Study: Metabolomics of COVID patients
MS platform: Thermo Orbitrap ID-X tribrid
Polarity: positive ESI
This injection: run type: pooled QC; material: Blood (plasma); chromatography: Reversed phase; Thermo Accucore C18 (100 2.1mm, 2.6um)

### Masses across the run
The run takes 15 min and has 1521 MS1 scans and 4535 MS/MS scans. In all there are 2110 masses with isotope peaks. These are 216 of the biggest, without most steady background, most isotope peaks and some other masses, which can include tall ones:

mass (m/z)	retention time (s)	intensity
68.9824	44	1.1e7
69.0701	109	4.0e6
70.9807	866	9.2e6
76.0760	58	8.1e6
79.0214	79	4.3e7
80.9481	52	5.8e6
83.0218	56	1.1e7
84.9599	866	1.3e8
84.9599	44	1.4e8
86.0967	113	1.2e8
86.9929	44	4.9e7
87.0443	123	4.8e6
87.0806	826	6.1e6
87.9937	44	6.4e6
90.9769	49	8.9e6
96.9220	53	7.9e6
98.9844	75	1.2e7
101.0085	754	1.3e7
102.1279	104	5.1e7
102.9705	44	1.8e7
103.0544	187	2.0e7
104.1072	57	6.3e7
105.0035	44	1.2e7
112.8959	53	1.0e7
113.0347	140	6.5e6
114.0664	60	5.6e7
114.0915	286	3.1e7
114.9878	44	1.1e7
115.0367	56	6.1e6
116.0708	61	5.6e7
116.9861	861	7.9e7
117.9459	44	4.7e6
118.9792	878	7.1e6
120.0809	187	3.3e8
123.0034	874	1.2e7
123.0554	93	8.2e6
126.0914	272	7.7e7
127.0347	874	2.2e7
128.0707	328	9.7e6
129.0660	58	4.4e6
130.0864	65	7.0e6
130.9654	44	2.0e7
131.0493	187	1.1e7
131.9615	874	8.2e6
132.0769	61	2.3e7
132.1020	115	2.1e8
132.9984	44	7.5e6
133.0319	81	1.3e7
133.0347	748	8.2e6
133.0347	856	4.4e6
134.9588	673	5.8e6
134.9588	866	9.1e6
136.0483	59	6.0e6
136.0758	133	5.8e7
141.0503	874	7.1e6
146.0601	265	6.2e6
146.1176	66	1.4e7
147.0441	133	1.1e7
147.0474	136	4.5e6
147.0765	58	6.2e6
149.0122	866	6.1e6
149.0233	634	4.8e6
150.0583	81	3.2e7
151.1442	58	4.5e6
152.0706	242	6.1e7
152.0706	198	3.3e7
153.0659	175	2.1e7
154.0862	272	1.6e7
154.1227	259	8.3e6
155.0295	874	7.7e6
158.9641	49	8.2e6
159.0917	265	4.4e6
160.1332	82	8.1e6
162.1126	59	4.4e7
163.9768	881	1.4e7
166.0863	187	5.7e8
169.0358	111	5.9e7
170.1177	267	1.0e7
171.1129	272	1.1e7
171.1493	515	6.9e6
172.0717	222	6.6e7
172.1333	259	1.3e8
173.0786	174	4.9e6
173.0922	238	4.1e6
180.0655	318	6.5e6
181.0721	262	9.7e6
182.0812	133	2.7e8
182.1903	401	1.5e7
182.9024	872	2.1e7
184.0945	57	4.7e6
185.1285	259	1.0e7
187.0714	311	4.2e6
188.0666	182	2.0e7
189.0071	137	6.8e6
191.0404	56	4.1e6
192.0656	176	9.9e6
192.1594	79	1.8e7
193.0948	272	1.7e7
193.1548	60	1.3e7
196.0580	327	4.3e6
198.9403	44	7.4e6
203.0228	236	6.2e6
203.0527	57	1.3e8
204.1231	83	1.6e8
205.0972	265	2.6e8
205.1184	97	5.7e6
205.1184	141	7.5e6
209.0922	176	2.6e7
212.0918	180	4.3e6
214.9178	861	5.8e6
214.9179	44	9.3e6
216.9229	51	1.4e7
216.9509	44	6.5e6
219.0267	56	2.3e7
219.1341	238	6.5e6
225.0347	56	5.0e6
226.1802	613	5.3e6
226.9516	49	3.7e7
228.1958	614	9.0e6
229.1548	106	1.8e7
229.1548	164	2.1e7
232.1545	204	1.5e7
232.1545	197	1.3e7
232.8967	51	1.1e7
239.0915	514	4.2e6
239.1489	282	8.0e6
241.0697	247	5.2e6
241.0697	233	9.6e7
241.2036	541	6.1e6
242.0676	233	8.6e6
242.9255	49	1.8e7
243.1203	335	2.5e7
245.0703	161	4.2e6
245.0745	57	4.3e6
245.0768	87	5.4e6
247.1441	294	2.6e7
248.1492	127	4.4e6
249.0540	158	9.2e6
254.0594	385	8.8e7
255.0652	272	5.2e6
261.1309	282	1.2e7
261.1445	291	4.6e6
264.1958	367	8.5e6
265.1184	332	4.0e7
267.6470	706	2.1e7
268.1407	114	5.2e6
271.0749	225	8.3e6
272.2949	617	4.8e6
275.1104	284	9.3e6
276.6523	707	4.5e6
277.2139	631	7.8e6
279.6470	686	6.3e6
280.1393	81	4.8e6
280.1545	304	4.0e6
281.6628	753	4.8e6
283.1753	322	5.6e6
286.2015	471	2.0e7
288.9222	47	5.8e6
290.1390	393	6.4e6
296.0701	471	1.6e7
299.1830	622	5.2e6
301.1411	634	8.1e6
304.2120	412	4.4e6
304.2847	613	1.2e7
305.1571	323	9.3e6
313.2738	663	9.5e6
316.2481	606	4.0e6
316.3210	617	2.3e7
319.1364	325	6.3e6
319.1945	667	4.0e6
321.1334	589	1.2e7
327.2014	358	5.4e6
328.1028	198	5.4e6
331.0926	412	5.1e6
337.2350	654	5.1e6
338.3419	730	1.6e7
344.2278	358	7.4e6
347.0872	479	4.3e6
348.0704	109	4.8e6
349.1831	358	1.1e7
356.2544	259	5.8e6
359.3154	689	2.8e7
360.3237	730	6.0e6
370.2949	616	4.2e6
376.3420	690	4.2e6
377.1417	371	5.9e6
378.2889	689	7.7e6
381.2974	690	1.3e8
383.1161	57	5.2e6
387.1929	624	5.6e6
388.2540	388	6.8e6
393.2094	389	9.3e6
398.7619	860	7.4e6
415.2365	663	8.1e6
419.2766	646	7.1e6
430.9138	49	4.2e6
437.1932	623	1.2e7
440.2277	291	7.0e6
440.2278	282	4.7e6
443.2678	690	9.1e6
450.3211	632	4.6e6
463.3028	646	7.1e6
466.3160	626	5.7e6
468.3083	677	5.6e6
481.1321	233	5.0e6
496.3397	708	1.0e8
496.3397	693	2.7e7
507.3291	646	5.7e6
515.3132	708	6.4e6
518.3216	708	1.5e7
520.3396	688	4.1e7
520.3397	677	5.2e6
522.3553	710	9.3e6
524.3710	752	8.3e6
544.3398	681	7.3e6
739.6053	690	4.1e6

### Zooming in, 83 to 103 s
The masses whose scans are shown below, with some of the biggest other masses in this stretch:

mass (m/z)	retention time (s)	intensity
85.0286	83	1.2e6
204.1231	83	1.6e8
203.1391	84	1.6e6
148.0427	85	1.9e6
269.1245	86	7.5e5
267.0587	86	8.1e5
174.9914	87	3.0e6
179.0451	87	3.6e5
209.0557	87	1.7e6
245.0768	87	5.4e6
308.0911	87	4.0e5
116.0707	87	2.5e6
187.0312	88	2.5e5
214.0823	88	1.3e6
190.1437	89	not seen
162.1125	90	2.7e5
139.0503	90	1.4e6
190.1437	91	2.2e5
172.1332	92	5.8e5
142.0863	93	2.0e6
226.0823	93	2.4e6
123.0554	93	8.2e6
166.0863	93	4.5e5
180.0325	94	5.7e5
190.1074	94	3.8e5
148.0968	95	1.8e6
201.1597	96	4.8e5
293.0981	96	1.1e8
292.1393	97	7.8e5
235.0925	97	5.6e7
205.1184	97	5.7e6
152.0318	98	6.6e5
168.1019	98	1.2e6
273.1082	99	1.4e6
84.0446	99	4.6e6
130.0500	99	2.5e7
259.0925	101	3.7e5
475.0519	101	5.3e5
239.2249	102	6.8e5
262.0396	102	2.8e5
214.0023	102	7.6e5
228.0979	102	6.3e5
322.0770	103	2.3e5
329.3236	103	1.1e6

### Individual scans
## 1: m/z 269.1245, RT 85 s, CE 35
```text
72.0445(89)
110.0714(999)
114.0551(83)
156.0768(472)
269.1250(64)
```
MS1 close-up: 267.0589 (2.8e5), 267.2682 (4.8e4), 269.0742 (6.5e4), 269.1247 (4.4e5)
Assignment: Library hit: N-Acetyl-L-carnosine; C11H16N4O4; [M+H]+; C(c1cnc[nH]1)C(NC(=O)CCNC(C)=O)C(=O)O.
Peak formulas, by exact mass:
- 269.1250 = C11H17N4O4+ precursor
- 156.0768 = C6H10N3O2+ (*NC(Cc1cnc[nH]1)C(=O)O)
- 114.0551 = C5H8NO2+ (*C(=O)CCNC(C)=O)
- 110.0714 = C5H8N3+ histidine immonium
- 72.0445 = C3H6NO+

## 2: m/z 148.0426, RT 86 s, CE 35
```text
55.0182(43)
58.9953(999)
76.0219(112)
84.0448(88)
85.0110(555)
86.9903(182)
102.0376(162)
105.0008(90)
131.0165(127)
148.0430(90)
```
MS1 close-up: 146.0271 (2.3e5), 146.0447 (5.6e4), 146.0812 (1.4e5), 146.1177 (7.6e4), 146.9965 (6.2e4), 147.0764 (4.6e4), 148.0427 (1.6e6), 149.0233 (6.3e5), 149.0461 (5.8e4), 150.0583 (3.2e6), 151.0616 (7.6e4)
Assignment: Ion formula C5H10NO2S+; adduct and structure open. Class: Carboxylic acids and derivatives.
Peak formulas, by exact mass:
- 148.0430 = C5H10NO2S+ precursor
- 131.0165 = C5H7O2S+ (loss of NH3)
- 105.0008 = C3H5O2S+ (loss of C2H5N)
- 102.0376 = C4H8NS+ (loss of CH2O2)
- 86.9903 = C3H3OS+ (loss of C2H7NO)
- 85.0110 = C4H5S+ (loss of CH5NO2)
- 84.0448 = C4H6NO+ (loss of CH4OS)
- 76.0219 = C2H6NS+ (loss of C3H4O2)
- 58.9953 = C2H3S+ (loss of C3H7NO2)
- 55.0182 = C3H3O+ (loss of C2H7NOS)

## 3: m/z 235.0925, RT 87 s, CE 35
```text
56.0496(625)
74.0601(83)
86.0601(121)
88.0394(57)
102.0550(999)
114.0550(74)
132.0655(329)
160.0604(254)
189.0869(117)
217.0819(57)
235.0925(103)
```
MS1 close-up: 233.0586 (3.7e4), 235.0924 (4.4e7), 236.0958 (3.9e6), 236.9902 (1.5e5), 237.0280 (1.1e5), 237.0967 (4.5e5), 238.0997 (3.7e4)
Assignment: [M+H]+ of C8H14N2O6, probably Ethylenediaminetriacetic acid, O=C(O)CNCCN(CC(=O)O)CC(=O)O. Class: Carboxylic acids and derivatives.
Peak formulas, by exact mass:
- 235.0925 = C8H15N2O6+ precursor
- 217.0819 = C8H13N2O5+ (loss of H2O)
- 189.0869 = C7H13N2O4+ (loss of CH2O2)
- 160.0604 = C6H10NO4+ (*CCN(CC(=O)O)CC(=O)O)
- 132.0655 = C5H10NO3+
- 114.0550 = C5H8NO2+
- 102.0550 = C4H8NO2+ (*CCNCC(=O)O)
- 88.0394 = C3H6NO2+
- 86.0601 = C4H8NO+
- 74.0601 = C3H8NO+
- 56.0496 = C3H6N+
Possible structures for C8H14N2O6 [M+H]+ (probability):
- Ethylenediaminetriacetic acid, O=C(O)CNCCN(CC(=O)O)CC(=O)O: 71%
- other: 29%

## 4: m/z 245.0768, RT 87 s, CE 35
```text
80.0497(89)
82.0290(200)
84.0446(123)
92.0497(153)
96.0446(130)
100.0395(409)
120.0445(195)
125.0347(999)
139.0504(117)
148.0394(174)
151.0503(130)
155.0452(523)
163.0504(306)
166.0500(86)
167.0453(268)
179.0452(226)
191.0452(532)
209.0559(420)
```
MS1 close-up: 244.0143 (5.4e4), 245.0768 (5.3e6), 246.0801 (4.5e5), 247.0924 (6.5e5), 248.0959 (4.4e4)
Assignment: Tentative: Pseudouridine (C9H12N2O6, [M+H]+), Oc1nc(O)ncc1C1OC(CO)C(O)C1O, or a close isomer.
Peak formulas, by exact mass:
- 209.0559 = C9H9N2O4+ (loss of 2 H2O)
- 191.0452 = C9H7N2O3+ (loss of 3 H2O)
- 179.0452 = C8H7N2O3+
- 167.0453 = C7H7N2O3+ (loss of C2H6O3)
- 166.0500 = C8H8NO3+ (loss of CH5NO3)
- 163.0504 = C8H7N2O2+
- 155.0452 = C6H7N2O3+ (loss of C3H6O3)
- 151.0503 = C7H7N2O2+ (loss of C2H6O4)
- 148.0394 = C8H6NO2+
- 139.0504 = C6H7N2O2+
- 125.0347 = C5H5N2O2+
- 120.0445 = C7H6NO+
- 100.0395 = C4H6NO2+
- 96.0446 = C5H6NO+
- 92.0497 = C6H6N+
- 84.0446 = C4H6NO+
- 82.0290 = C4H4NO+
- 80.0497 = C5H6N+

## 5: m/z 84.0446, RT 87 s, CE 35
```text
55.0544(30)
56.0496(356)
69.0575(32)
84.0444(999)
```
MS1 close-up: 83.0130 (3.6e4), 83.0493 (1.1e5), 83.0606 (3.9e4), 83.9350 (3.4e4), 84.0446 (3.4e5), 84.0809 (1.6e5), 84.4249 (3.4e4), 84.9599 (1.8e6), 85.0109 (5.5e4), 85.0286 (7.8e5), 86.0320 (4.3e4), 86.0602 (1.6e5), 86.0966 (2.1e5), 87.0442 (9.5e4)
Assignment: Ion C4H6NO+, likely [M+H]+ of C4H5NO; structure open.
Peak formulas, by exact mass:
- 84.0444 = C4H6NO+ precursor
- 56.0496 = C3H6N+ (loss of CO)

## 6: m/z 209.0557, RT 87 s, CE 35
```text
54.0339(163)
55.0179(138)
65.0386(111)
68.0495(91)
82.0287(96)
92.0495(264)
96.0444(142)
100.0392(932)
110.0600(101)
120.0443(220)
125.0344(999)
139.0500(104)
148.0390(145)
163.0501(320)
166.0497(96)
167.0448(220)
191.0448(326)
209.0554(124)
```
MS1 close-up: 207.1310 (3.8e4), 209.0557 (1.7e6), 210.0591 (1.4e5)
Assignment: Comes out with scan 4, and the two masses fit one molecule, C9H12N2O6, as [M+H]+ there and [M+H-2H2O]+ here. So this ion is probably C9H9N2O4+.
Peak formulas, by exact mass:
- 209.0554 = C9H9N2O4+ precursor
- 191.0448 = C9H7N2O3+ (loss of H2O)
- 167.0448 = C7H7N2O3+ (loss of C2H2O)
- 166.0497 = C8H8NO3+ (loss of HNCO)
- 163.0501 = C8H7N2O2+ (loss of CH2O2)
- 148.0390 = C8H6NO2+ (loss of CH3NO2)
- 139.0500 = C6H7N2O2+ (loss of C3H2O2)
- 125.0344 = C5H5N2O2+ (loss of C4H4O2)
- 120.0443 = C7H6NO+ (loss of C2H3NO3)
- 110.0600 = C6H8NO+ (loss of C3HNO3)
- 100.0392 = C4H6NO2+
- 96.0444 = C5H6NO+
- 92.0495 = C6H6N+
- 82.0287 = C4H4NO+
- 68.0495 = C4H6N+
- 65.0386 = C5H5+
- 55.0179 = C3H3O+
- 54.0339 = C3H4N+

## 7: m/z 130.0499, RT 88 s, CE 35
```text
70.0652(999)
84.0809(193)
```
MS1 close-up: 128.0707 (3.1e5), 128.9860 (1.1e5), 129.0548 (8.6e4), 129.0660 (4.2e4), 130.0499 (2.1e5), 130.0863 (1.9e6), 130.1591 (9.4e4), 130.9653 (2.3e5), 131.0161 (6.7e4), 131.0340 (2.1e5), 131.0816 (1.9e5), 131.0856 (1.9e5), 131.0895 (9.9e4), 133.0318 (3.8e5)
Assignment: Ion C5H8NO3+, likely [M+H]+ of C5H7NO3; structure open. The spectrum may be mixed.
Possible structures for C5H7NO3 [M+H]+ (probability):
- Pyroglutamic acid, O=C1CCC(C(=O)O)N1: 31%
- 4-hydroxy-2,3-dihydro-1H-pyrrole-2-carboxylic acid, O=C(O)C1CC(O)=CN1: 9%
- other: 60%

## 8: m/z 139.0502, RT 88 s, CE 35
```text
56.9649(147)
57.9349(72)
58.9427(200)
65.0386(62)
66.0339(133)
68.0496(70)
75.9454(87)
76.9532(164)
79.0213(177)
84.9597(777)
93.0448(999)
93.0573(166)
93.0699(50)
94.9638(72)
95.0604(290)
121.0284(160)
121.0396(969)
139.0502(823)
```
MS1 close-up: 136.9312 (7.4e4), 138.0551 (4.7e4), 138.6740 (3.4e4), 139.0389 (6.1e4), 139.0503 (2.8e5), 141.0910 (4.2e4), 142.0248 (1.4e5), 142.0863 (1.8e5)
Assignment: [M+H]+ of C6H6N2O2, probably Urocanic acid, O=C(O)C=Cc1cnc[nH]1.
Peak formulas, by exact mass:
- 139.0502 = C6H7N2O2+ precursor
- 121.0396 = C6H5N2O+ (loss of H2O)
- 95.0604 = C5H7N2+ (loss of CO2)
- 93.0448 = C5H5N2+ (loss of CH2O2)
- 68.0496 = C4H6N+ (loss of C2HNO2)
- 66.0339 = C4H4N+ (loss of C2H3NO2)
- 65.0386 = C5H5+ (loss of CH2N2O2)
Possible structures for C6H6N2O2 [M+H]+ (probability):
- Urocanic acid, O=C(O)C=Cc1cnc[nH]1: 83%
- 2-(1H-pyrimidin-6-ylidene)acetic acid, O=C(O)C=C1C=CN=CN1: 4%
- 3-pyrazol-1-ylprop-2-enoic acid, O=C(O)C=Cn1cccn1: 3%
- other: 10%

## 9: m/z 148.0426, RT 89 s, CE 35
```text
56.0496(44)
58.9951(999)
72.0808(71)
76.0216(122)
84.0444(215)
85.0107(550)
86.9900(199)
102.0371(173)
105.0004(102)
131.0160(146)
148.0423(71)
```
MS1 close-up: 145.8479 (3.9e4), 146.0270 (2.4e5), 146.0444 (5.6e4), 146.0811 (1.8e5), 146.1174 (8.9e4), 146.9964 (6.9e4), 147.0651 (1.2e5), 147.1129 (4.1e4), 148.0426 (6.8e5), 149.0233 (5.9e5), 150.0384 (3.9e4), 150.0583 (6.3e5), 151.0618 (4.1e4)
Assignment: [M+H]+ of C5H9NO2S; best candidate, uncertain: 2-methyl-1,3-thiazolidine-4-carboxylic acid, CC1NC(C(=O)O)CS1.
Peak formulas, by exact mass:
- 148.0423 = C5H10NO2S+ precursor
- 131.0160 = C5H7O2S+ (loss of NH3)
- 105.0004 = C3H5O2S+ (loss of C2H5N)
- 102.0371 = C4H8NS+ (loss of CH2O2)
- 86.9900 = C3H3OS+ (loss of C2H7NO)
- 85.0107 = C4H5S+ (loss of CH5NO2)
- 84.0444 = C4H6NO+ (loss of CH4OS)
- 76.0216 = C2H6NS+ (loss of C3H4O2)
- 72.0808 = C4H10N+ (loss of CO2S)
- 58.9951 = C2H3S+ (loss of C3H7NO2)
- 56.0496 = C3H6N+ (loss of C2H4O2S)
Possible structures for C5H9NO2S [M+H]+ (probability):
- 2-methyl-1,3-thiazolidine-4-carboxylic acid, CC1NC(C(=O)O)CS1: 69%
- other: 31%

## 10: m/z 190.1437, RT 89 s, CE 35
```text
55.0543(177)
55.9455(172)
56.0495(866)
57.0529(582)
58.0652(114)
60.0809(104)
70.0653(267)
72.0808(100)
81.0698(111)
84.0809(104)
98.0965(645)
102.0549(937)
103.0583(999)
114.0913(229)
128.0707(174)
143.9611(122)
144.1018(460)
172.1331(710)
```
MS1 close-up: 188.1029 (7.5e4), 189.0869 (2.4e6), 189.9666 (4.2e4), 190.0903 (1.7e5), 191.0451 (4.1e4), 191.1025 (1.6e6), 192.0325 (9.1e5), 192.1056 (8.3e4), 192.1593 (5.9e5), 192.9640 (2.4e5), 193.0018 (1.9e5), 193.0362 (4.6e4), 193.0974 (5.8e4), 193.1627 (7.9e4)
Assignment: Ion formula C9H20NO3+; adduct and structure open.
Peak formulas, by exact mass:
- 172.1331 = C9H18NO2+ (loss of H2O)
- 144.1018 = C7H14NO2+ (loss of C2H6O)
- 128.0707 = C6H10NO2+
- 114.0913 = C6H12NO+ (loss of C3H8O2)
- 102.0549 = C4H8NO2+ (loss of C5H12O)
- 98.0965 = C6H12N+ (loss of C3H8O3)
- 84.0809 = C5H10N+
- 81.0698 = C6H9+
- 72.0808 = C4H10N+
- 70.0653 = C4H8N+
- 60.0809 = C3H10N+
- 58.0652 = C3H8N+
- 56.0495 = C3H6N+
- 55.0543 = C4H7+

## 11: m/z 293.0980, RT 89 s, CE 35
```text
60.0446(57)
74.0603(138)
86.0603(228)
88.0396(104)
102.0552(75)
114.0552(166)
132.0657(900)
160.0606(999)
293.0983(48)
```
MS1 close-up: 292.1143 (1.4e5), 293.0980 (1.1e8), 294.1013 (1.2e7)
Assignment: [M+H]+ of EDTA (C10H16N2O8); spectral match. O=C(O)CN(CCN(CC(=O)O)CC(=O)O)CC(=O)O.
Peak formulas, by exact mass:
- 293.0983 = C10H17N2O8+ precursor
- 160.0606 = C6H10NO4+ (*CCN(CC(=O)O)CC(=O)O)
- 132.0657 = C5H10NO3+
- 114.0552 = C5H8NO2+
- 102.0552 = C4H8NO2+
- 88.0396 = C3H6NO2+
- 86.0603 = C4H8NO+
- 74.0603 = C3H8NO+
- 60.0446 = C2H6NO+

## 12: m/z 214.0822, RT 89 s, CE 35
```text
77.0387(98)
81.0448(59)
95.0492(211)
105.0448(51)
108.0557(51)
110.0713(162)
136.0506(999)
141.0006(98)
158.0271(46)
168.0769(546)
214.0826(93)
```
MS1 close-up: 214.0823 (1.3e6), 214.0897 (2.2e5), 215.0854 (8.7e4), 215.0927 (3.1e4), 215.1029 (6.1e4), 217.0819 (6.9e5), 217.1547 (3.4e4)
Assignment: [M+H]+ of C8H11N3O4, probably 3-(1H-imidazol-5-yl)-2-(methoxycarbonylamino)propanoic acid, COC(=O)NC(Cc1cnc[nH]1)C(=O)O. Class: Carboxylic acids and derivatives.
Peak formulas, by exact mass:
- 214.0826 = C8H12N3O4+ precursor
- 168.0769 = C7H10N3O2+ (loss of CH2O2)
- 136.0506 = C6H6N3O+ (loss of C2H6O3)
- 110.0713 = C5H8N3+ histidine immonium
- 108.0557 = C5H6N3+
- 105.0448 = C6H5N2+
- 95.0492 = C6H7O+
- 81.0448 = C4H5N2+ (*Cc1cnc[nH]1)
- 77.0387 = C6H5+
Possible structures for C8H11N3O4 [M+H]+ (probability):
- 3-(1H-imidazol-5-yl)-2-(methoxycarbonylamino)propanoic acid, COC(=O)NC(Cc1cnc[nH]1)C(=O)O: 72%
- other: 28%

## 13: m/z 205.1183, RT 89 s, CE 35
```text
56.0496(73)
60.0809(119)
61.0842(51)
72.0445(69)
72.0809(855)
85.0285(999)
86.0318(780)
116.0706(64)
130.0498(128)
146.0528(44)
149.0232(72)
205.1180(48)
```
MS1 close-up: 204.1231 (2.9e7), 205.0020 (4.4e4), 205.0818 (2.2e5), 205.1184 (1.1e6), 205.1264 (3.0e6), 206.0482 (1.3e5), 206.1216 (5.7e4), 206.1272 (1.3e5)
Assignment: Best ion formula, uncertain: C8H17N2O4+. The spectrum may be mixed.
Peak formulas, by exact mass:
- 205.1180 = C8H17N2O4+ precursor
- 130.0498 = C5H8NO3+ (loss of C3H9NO)
- 116.0706 = C5H10NO2+ (loss of C3H7NO2)
- 85.0285 = C4H5O2+
- 72.0809 = C4H10N+
- 72.0445 = C3H6NO+
- 60.0809 = C3H10N+
- 56.0496 = C3H6N+

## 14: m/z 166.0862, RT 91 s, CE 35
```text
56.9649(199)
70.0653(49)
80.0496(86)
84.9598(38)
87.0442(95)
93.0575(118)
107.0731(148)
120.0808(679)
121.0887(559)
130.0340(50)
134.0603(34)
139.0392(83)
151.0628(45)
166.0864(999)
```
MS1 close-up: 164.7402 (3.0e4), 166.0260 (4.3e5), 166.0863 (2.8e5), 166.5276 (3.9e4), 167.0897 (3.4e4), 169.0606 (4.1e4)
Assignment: [M+H]+ of C9H11NO2; best candidate, uncertain: 2-methyl-2-pyridin-3-ylpropanoic acid, CC(C)(C(=O)O)c1cccnc1. The spectrum may be mixed.
Peak formulas, by exact mass:
- 166.0864 = C9H12NO2+ precursor
- 134.0603 = C8H8NO+ (loss of CH4O)
- 121.0887 = C8H11N+•
- 120.0808 = C8H10N+ (loss of CH2O2)
- 107.0731 = C7H9N+•
- 93.0575 = C6H7N+•
- 87.0442 = C4H7O2+ (loss of C5H5N)
- 80.0496 = C5H6N+ (loss of C4H6O2)
- 70.0653 = C4H8N+ (loss of C5H4O2)
Possible structures for C9H11NO2 [M+H]+ (probability):
- 2-methyl-2-pyridin-3-ylpropanoic acid, CC(C)(C(=O)O)c1cccnc1: 70%
- other: 30%

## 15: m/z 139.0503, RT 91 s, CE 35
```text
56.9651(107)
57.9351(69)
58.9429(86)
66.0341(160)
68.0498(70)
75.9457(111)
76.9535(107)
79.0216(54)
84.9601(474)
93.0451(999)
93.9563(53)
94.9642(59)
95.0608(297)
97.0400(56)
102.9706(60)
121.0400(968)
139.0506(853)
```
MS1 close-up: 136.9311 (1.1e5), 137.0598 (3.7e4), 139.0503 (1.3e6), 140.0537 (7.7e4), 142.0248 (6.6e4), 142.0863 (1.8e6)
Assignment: [M+H]+ of C6H6N2O2, probably Urocanic acid, O=C(O)C=Cc1cnc[nH]1.
Peak formulas, by exact mass:
- 139.0506 = C6H7N2O2+ precursor
- 121.0400 = C6H5N2O+ (loss of H2O)
- 97.0400 = C4H5N2O+ (loss of C2H2O)
- 95.0608 = C5H7N2+ (loss of CO2)
- 93.0451 = C5H5N2+ (loss of CH2O2)
- 68.0498 = C4H6N+ (loss of C2HNO2)
- 66.0341 = C4H4N+ (loss of C2H3NO2)
Possible structures for C6H6N2O2 [M+H]+ (probability):
- Urocanic acid, O=C(O)C=Cc1cnc[nH]1: 83%
- 2-(1H-pyrimidin-6-ylidene)acetic acid, O=C(O)C=C1C=CN=CN1: 4%
- 3-pyrazol-1-ylprop-2-enoic acid, O=C(O)C=Cn1cccn1: 3%
- other: 10%

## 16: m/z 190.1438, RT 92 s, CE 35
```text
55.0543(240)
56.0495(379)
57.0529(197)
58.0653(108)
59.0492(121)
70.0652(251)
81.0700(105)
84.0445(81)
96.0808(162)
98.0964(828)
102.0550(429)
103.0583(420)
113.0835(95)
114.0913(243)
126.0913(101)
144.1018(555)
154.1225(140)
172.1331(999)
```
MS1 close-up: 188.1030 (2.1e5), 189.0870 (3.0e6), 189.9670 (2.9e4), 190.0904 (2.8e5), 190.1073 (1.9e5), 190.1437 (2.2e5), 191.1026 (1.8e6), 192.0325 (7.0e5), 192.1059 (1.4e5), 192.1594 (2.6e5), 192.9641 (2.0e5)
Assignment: Ion formula C9H20NO3+; adduct and structure open.
Peak formulas, by exact mass:
- 172.1331 = C9H18NO2+ (loss of H2O)
- 154.1225 = C9H16NO+ (loss of 2 H2O)
- 144.1018 = C7H14NO2+ (loss of C2H6O)
- 126.0913 = C7H12NO+
- 114.0913 = C6H12NO+ (loss of C3H8O2)
- 102.0550 = C4H8NO2+ (loss of C5H12O)
- 98.0964 = C6H12N+ (loss of C3H8O3)
- 96.0808 = C6H10N+
- 84.0445 = C4H6NO+
- 81.0700 = C6H9+
- 70.0652 = C4H8N+
- 59.0492 = C3H7O+
- 58.0653 = C3H8N+
- 56.0495 = C3H6N+
- 55.0543 = C4H7+

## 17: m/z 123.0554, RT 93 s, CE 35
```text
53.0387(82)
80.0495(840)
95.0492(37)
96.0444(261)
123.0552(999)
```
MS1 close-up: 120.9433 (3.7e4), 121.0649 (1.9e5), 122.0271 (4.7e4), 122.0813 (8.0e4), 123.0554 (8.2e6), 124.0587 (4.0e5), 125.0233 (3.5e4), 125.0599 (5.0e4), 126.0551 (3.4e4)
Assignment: [M+H]+, C6H6N2O, NC(=O)c1cccnc1, Nicotinamide [level 2].
Peak formulas, by exact mass:
- 123.0552 = C6H7N2O+ precursor
- 96.0444 = C5H6NO+ (loss of HCN)
- 80.0495 = C5H6N+ (loss of HNCO)
- 53.0387 = C4H5+ (loss of C2H2N2O)

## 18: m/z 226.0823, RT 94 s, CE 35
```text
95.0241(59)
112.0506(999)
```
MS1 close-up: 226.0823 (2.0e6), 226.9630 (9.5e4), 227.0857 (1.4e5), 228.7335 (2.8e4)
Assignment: Ion formula C9H12N3O4+; adduct and structure open.
Peak formulas, by exact mass:
- 112.0506 = C4H6N3O+
- 95.0241 = C4H3N2O+

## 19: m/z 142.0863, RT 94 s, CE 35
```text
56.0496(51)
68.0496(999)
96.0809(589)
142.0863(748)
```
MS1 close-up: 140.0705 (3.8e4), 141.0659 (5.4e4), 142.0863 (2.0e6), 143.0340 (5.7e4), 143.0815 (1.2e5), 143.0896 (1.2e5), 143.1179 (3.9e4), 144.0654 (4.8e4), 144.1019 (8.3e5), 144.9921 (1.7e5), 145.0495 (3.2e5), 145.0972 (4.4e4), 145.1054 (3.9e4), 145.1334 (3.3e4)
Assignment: Ion formula C7H12NO2+; adduct and structure open. Class: Carboxylic acids and derivatives.
Peak formulas, by exact mass:
- 142.0863 = C7H12NO2+ precursor
- 96.0809 = C6H10N+ (loss of CH2O2)
- 68.0496 = C4H6N+ (loss of C3H6O2)
- 56.0496 = C3H6N+ (loss of C4H6O2)

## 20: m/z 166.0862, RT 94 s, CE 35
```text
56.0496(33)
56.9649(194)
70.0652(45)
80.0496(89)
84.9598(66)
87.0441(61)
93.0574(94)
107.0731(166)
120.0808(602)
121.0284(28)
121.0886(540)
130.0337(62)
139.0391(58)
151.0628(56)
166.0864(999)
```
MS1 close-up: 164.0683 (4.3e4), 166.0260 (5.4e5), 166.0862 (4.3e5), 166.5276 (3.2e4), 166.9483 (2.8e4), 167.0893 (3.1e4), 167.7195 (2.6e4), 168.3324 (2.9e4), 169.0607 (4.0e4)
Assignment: Ion C9H12NO2+, likely [M+H]+ of C9H11NO2; structure open.
Peak formulas, by exact mass:
- 166.0864 = C9H12NO2+ precursor
- 121.0886 = C8H11N+•
- 121.0284 = C7H5O2+ (loss of C2H7N)
- 120.0808 = C8H10N+ (loss of CH2O2)
- 107.0731 = C7H9N+•
- 93.0574 = C6H7N+•
- 87.0441 = C4H7O2+ (loss of C5H5N)
- 80.0496 = C5H6N+ (loss of C4H6O2)
- 70.0652 = C4H8N+ (loss of C5H4O2)
- 56.0496 = C3H6N+
Possible structures for C9H11NO2 [M+H]+ (probability):
- 2-methyl-2-pyridin-3-ylpropanoic acid, CC(C)(C(=O)O)c1cccnc1: 20%
- 2-methyl-2-pyridin-4-ylpropanoic acid, CC(C)(C(=O)O)c1ccncc1: 6%
- 2-pyridin-4-ylpropan-2-yl formate, CC(C)(OC=O)c1ccncc1: 4%
- other: 70%

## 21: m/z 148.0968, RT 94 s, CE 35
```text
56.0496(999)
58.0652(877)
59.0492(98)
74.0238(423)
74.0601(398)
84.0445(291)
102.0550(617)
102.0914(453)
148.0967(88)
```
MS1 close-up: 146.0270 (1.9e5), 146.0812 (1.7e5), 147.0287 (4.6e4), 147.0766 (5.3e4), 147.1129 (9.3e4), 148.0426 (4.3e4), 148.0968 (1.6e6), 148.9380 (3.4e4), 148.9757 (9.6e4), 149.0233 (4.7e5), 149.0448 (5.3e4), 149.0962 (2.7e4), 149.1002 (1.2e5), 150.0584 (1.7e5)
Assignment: Ion formula C6H14NO3+; adduct and structure open.
Peak formulas, by exact mass:
- 148.0967 = C6H14NO3+ precursor
- 102.0914 = C5H12NO+ (loss of CH2O2)
- 102.0550 = C4H8NO2+ (loss of C2H6O)
- 84.0445 = C4H6NO+
- 74.0601 = C3H8NO+ (loss of C3H6O2)
- 74.0238 = C2H4NO2+ (loss of C4H10O)
- 59.0492 = C3H7O+ (loss of C3H7NO2)
- 58.0652 = C3H8N+ (loss of C3H6O3)
- 56.0496 = C3H6N+ (loss of C3H8O3)

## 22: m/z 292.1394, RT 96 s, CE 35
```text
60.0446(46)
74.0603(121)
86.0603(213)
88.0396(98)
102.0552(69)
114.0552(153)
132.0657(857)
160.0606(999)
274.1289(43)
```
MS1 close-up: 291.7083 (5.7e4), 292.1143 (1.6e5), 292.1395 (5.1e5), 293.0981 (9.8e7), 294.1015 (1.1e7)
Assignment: Ion C12H22NO7+, likely [M+H]+ of C12H21NO7; structure open. Class: Carboxylic acids and derivatives.
Peak formulas, by exact mass:
- 274.1289 = C12H20NO6+ (loss of H2O)
- 160.0606 = C6H10NO4+
- 132.0657 = C5H10NO3+
- 114.0552 = C5H8NO2+
- 102.0552 = C4H8NO2+
- 88.0396 = C3H6NO2+
- 86.0603 = C4H8NO+
- 74.0603 = C3H8NO+
- 60.0446 = C2H6NO+

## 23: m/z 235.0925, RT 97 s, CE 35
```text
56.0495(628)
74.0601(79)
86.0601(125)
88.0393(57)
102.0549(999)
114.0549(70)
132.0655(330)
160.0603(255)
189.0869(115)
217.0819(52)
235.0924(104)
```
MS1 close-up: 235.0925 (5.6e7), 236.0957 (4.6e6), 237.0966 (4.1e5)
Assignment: [M+H]+ of C8H14N2O6, probably Ethylenediaminetriacetic acid, O=C(O)CNCCN(CC(=O)O)CC(=O)O.
Peak formulas, by exact mass:
- 235.0924 = C8H15N2O6+ precursor
- 217.0819 = C8H13N2O5+ (loss of H2O)
- 189.0869 = C7H13N2O4+ (loss of CH2O2)
- 160.0603 = C6H10NO4+ (*CCN(CC(=O)O)CC(=O)O)
- 132.0655 = C5H10NO3+
- 114.0549 = C5H8NO2+
- 102.0549 = C4H8NO2+ (*CCNCC(=O)O)
- 88.0393 = C3H6NO2+
- 86.0601 = C4H8NO+
- 74.0601 = C3H8NO+
- 56.0495 = C3H6N+
Possible structures for C8H14N2O6 [M+H]+ (probability):
- Ethylenediaminetriacetic acid, O=C(O)CNCCN(CC(=O)O)CC(=O)O: 71%
- other: 29%

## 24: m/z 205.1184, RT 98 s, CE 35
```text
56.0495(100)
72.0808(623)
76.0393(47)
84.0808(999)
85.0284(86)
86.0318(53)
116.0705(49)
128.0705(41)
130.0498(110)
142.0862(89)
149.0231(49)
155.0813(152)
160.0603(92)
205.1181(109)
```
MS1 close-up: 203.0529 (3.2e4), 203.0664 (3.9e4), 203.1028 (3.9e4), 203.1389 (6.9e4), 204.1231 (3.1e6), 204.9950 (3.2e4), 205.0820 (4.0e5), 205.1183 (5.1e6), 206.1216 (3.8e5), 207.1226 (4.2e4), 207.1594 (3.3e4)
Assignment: Ion formula C8H17N2O4+; adduct and structure open.
Peak formulas, by exact mass:
- 205.1181 = C8H17N2O4+ precursor
- 160.0603 = C6H10NO4+ (loss of C2H7N)
- 155.0813 = C7H11N2O2+
- 142.0862 = C7H12NO2+ (loss of CH5NO2)
- 130.0498 = C5H8NO3+ (loss of C3H9NO)
- 128.0705 = C6H10NO2+ (loss of C2H7NO2)
- 116.0705 = C5H10NO2+ (loss of C3H7NO2)
- 85.0284 = C4H5O2+
- 84.0808 = C5H10N+
- 76.0393 = C2H6NO2+
- 72.0808 = C4H10N+
- 56.0495 = C3H6N+

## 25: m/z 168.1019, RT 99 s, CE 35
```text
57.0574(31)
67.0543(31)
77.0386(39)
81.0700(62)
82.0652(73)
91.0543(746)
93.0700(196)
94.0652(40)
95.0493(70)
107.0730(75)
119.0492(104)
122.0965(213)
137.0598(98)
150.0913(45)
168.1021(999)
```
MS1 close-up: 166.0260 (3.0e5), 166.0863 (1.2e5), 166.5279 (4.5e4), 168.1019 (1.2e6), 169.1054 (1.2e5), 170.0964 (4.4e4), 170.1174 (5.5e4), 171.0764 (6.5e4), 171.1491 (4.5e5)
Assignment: Ion C9H14NO2+, likely [M+H]+ of C9H13NO2; structure open.
Peak formulas, by exact mass:
- 168.1021 = C9H14NO2+ precursor
- 150.0913 = C9H12NO+ (loss of H2O)
- 137.0598 = C8H9O2+ (loss of CH5N)
- 122.0965 = C8H12N+ (loss of CH2O2)
- 119.0492 = C8H7O+
- 107.0730 = C7H9N+•
- 95.0493 = C6H7O+ (loss of C3H7NO)
- 94.0652 = C6H8N+ (loss of C3H6O2)
- 93.0700 = C7H9+ (loss of C2H5NO2)
- 91.0543 = C7H7+ (loss of C2H7NO2)
- 82.0652 = C5H8N+ (loss of C4H6O2)
- 81.0700 = C6H9+ (loss of C3H5NO2)
- 77.0386 = C6H5+ (loss of C3H9NO2)
- 67.0543 = C5H7+
Possible structures for C9H13NO2 [M+H]+ (probability):
- Ecgonidine, CN1C2CC=C(C(=O)O)C1CC2: 39%
- 8-methyl-8-azabicyclo[3.2.1]oct-2-ene-1-carboxylic acid, CN1C2CC=CC1(C(=O)O)CC2: 6%
- 6-methyl-6-azatricyclo[3.2.1.02,4]octane-7-carboxylic acid, CN1C2CC(C3CC32)C1C(=O)O: 3%
- other: 52%

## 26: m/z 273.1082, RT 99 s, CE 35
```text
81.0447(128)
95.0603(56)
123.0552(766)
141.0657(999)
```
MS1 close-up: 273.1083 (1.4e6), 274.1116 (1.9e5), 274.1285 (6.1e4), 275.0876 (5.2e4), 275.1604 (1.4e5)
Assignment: Ion C11H17N2O6+, likely [M+H]+ of C11H16N2O6; structure open.
Peak formulas, by exact mass:
- 141.0657 = C6H9N2O2+
- 123.0552 = C6H7N2O+
- 95.0603 = C5H7N2+
- 81.0447 = C4H5N2+
Possible structures for C11H16N2O6 [M+H]+ (probability):
- O=C(O)CCc1cn(C2OC(CO)C(O)C2O)cn1 (in silico): 18%
- other: 82%

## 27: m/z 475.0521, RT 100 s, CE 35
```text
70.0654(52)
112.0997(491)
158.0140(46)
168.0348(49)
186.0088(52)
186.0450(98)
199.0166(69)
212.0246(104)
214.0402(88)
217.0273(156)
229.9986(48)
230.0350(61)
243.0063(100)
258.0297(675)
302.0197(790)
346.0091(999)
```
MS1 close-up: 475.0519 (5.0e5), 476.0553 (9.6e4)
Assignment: Likely iron adduct ion: FeC15H21N3O11+.

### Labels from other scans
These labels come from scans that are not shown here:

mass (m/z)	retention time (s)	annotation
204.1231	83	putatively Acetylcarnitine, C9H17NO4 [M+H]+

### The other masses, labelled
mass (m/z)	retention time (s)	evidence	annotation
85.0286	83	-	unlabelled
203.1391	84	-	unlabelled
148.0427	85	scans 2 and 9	tentatively 2-methyl-1,3-thiazolidine-4-carboxylic acid, C5H9NO2S [M+H]+
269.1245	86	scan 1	putatively N-Acetyl-L-carnosine, C11H16N4O4 [M+H]+
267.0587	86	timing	probably [M+Na]+ of the molecule that gives 245.0768 (tentatively Pseudouridine or an isomer)
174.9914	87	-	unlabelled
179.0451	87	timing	probably an in-source fragment of the molecule that gives 245.0768 (tentatively Pseudouridine or an isomer)
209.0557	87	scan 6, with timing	probably [M+H-2H2O]+ of the molecule that gives 245.0768 (tentatively Pseudouridine or an isomer)
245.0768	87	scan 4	tentatively Pseudouridine or an isomer, C9H12N2O6 [M+H]+
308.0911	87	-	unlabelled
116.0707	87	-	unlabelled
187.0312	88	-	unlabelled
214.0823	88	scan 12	likely 3-(1H-imidazol-5-yl)-2-(methoxycarbonylamino)propanoic acid, C8H11N3O4 [M+H]+
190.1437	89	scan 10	C9H20NO3+ (not in the survey scan, so doubtful)
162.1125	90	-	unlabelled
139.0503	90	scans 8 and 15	likely Urocanic acid, C6H6N2O2 [M+H]+
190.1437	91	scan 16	C9H20NO3+
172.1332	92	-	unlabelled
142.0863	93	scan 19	C7H12NO2+
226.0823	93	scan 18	C9H12N3O4+
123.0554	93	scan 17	putatively Nicotinamide, C6H6N2O [M+H]+
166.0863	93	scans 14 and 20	tentatively 2-methyl-2-pyridin-3-ylpropanoic acid, C9H11NO2 [M+H]+ (the spectrum may be mixed)
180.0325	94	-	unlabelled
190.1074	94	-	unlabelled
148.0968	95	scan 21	C6H14NO3+
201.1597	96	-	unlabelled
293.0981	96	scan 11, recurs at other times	putatively EDTA, C10H16N2O8 [M+H]+, usually a lab contaminant (perhaps background, or a peak's tail)
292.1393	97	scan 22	probably C12H21NO7 [M+H]+
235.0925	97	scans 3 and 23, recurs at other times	likely Ethylenediaminetriacetic acid, C8H14N2O6 [M+H]+ (perhaps background, or a peak's tail)
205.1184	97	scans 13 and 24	tentatively C8H17N2O4+ (the spectrum may be mixed)
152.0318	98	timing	probably [M+Na]+ of the molecule that gives 130.0500 (C5H7NO3)
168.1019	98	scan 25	probably C9H13NO2 [M+H]+
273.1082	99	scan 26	probably C11H16N2O6 [M+H]+
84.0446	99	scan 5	probably C4H5NO [M+H]+
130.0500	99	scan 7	probably C5H7NO3 [M+H]+ (the spectrum may be mixed)
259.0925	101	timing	probably [2M+H]+ of the molecule that gives 130.0500 (C5H7NO3)
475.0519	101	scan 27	probably an iron adduct ion
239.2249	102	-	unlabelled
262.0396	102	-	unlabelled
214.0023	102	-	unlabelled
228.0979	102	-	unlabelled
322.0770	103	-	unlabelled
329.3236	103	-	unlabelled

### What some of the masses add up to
- At 87 s, 4 masses probably come from one molecule, tentatively Pseudouridine or an isomer (C9H12N2O6): 245.0768 [M+H]+, 267.0587 [M+Na]+, 209.0557 [M+H-2H2O]+ and 179.0451 fragment.
- At 99 s, 3 masses probably come from one molecule, C5H7NO3: 130.0500 [M+H]+, 152.0318 [M+Na]+ and 259.0925 [2M+H]+.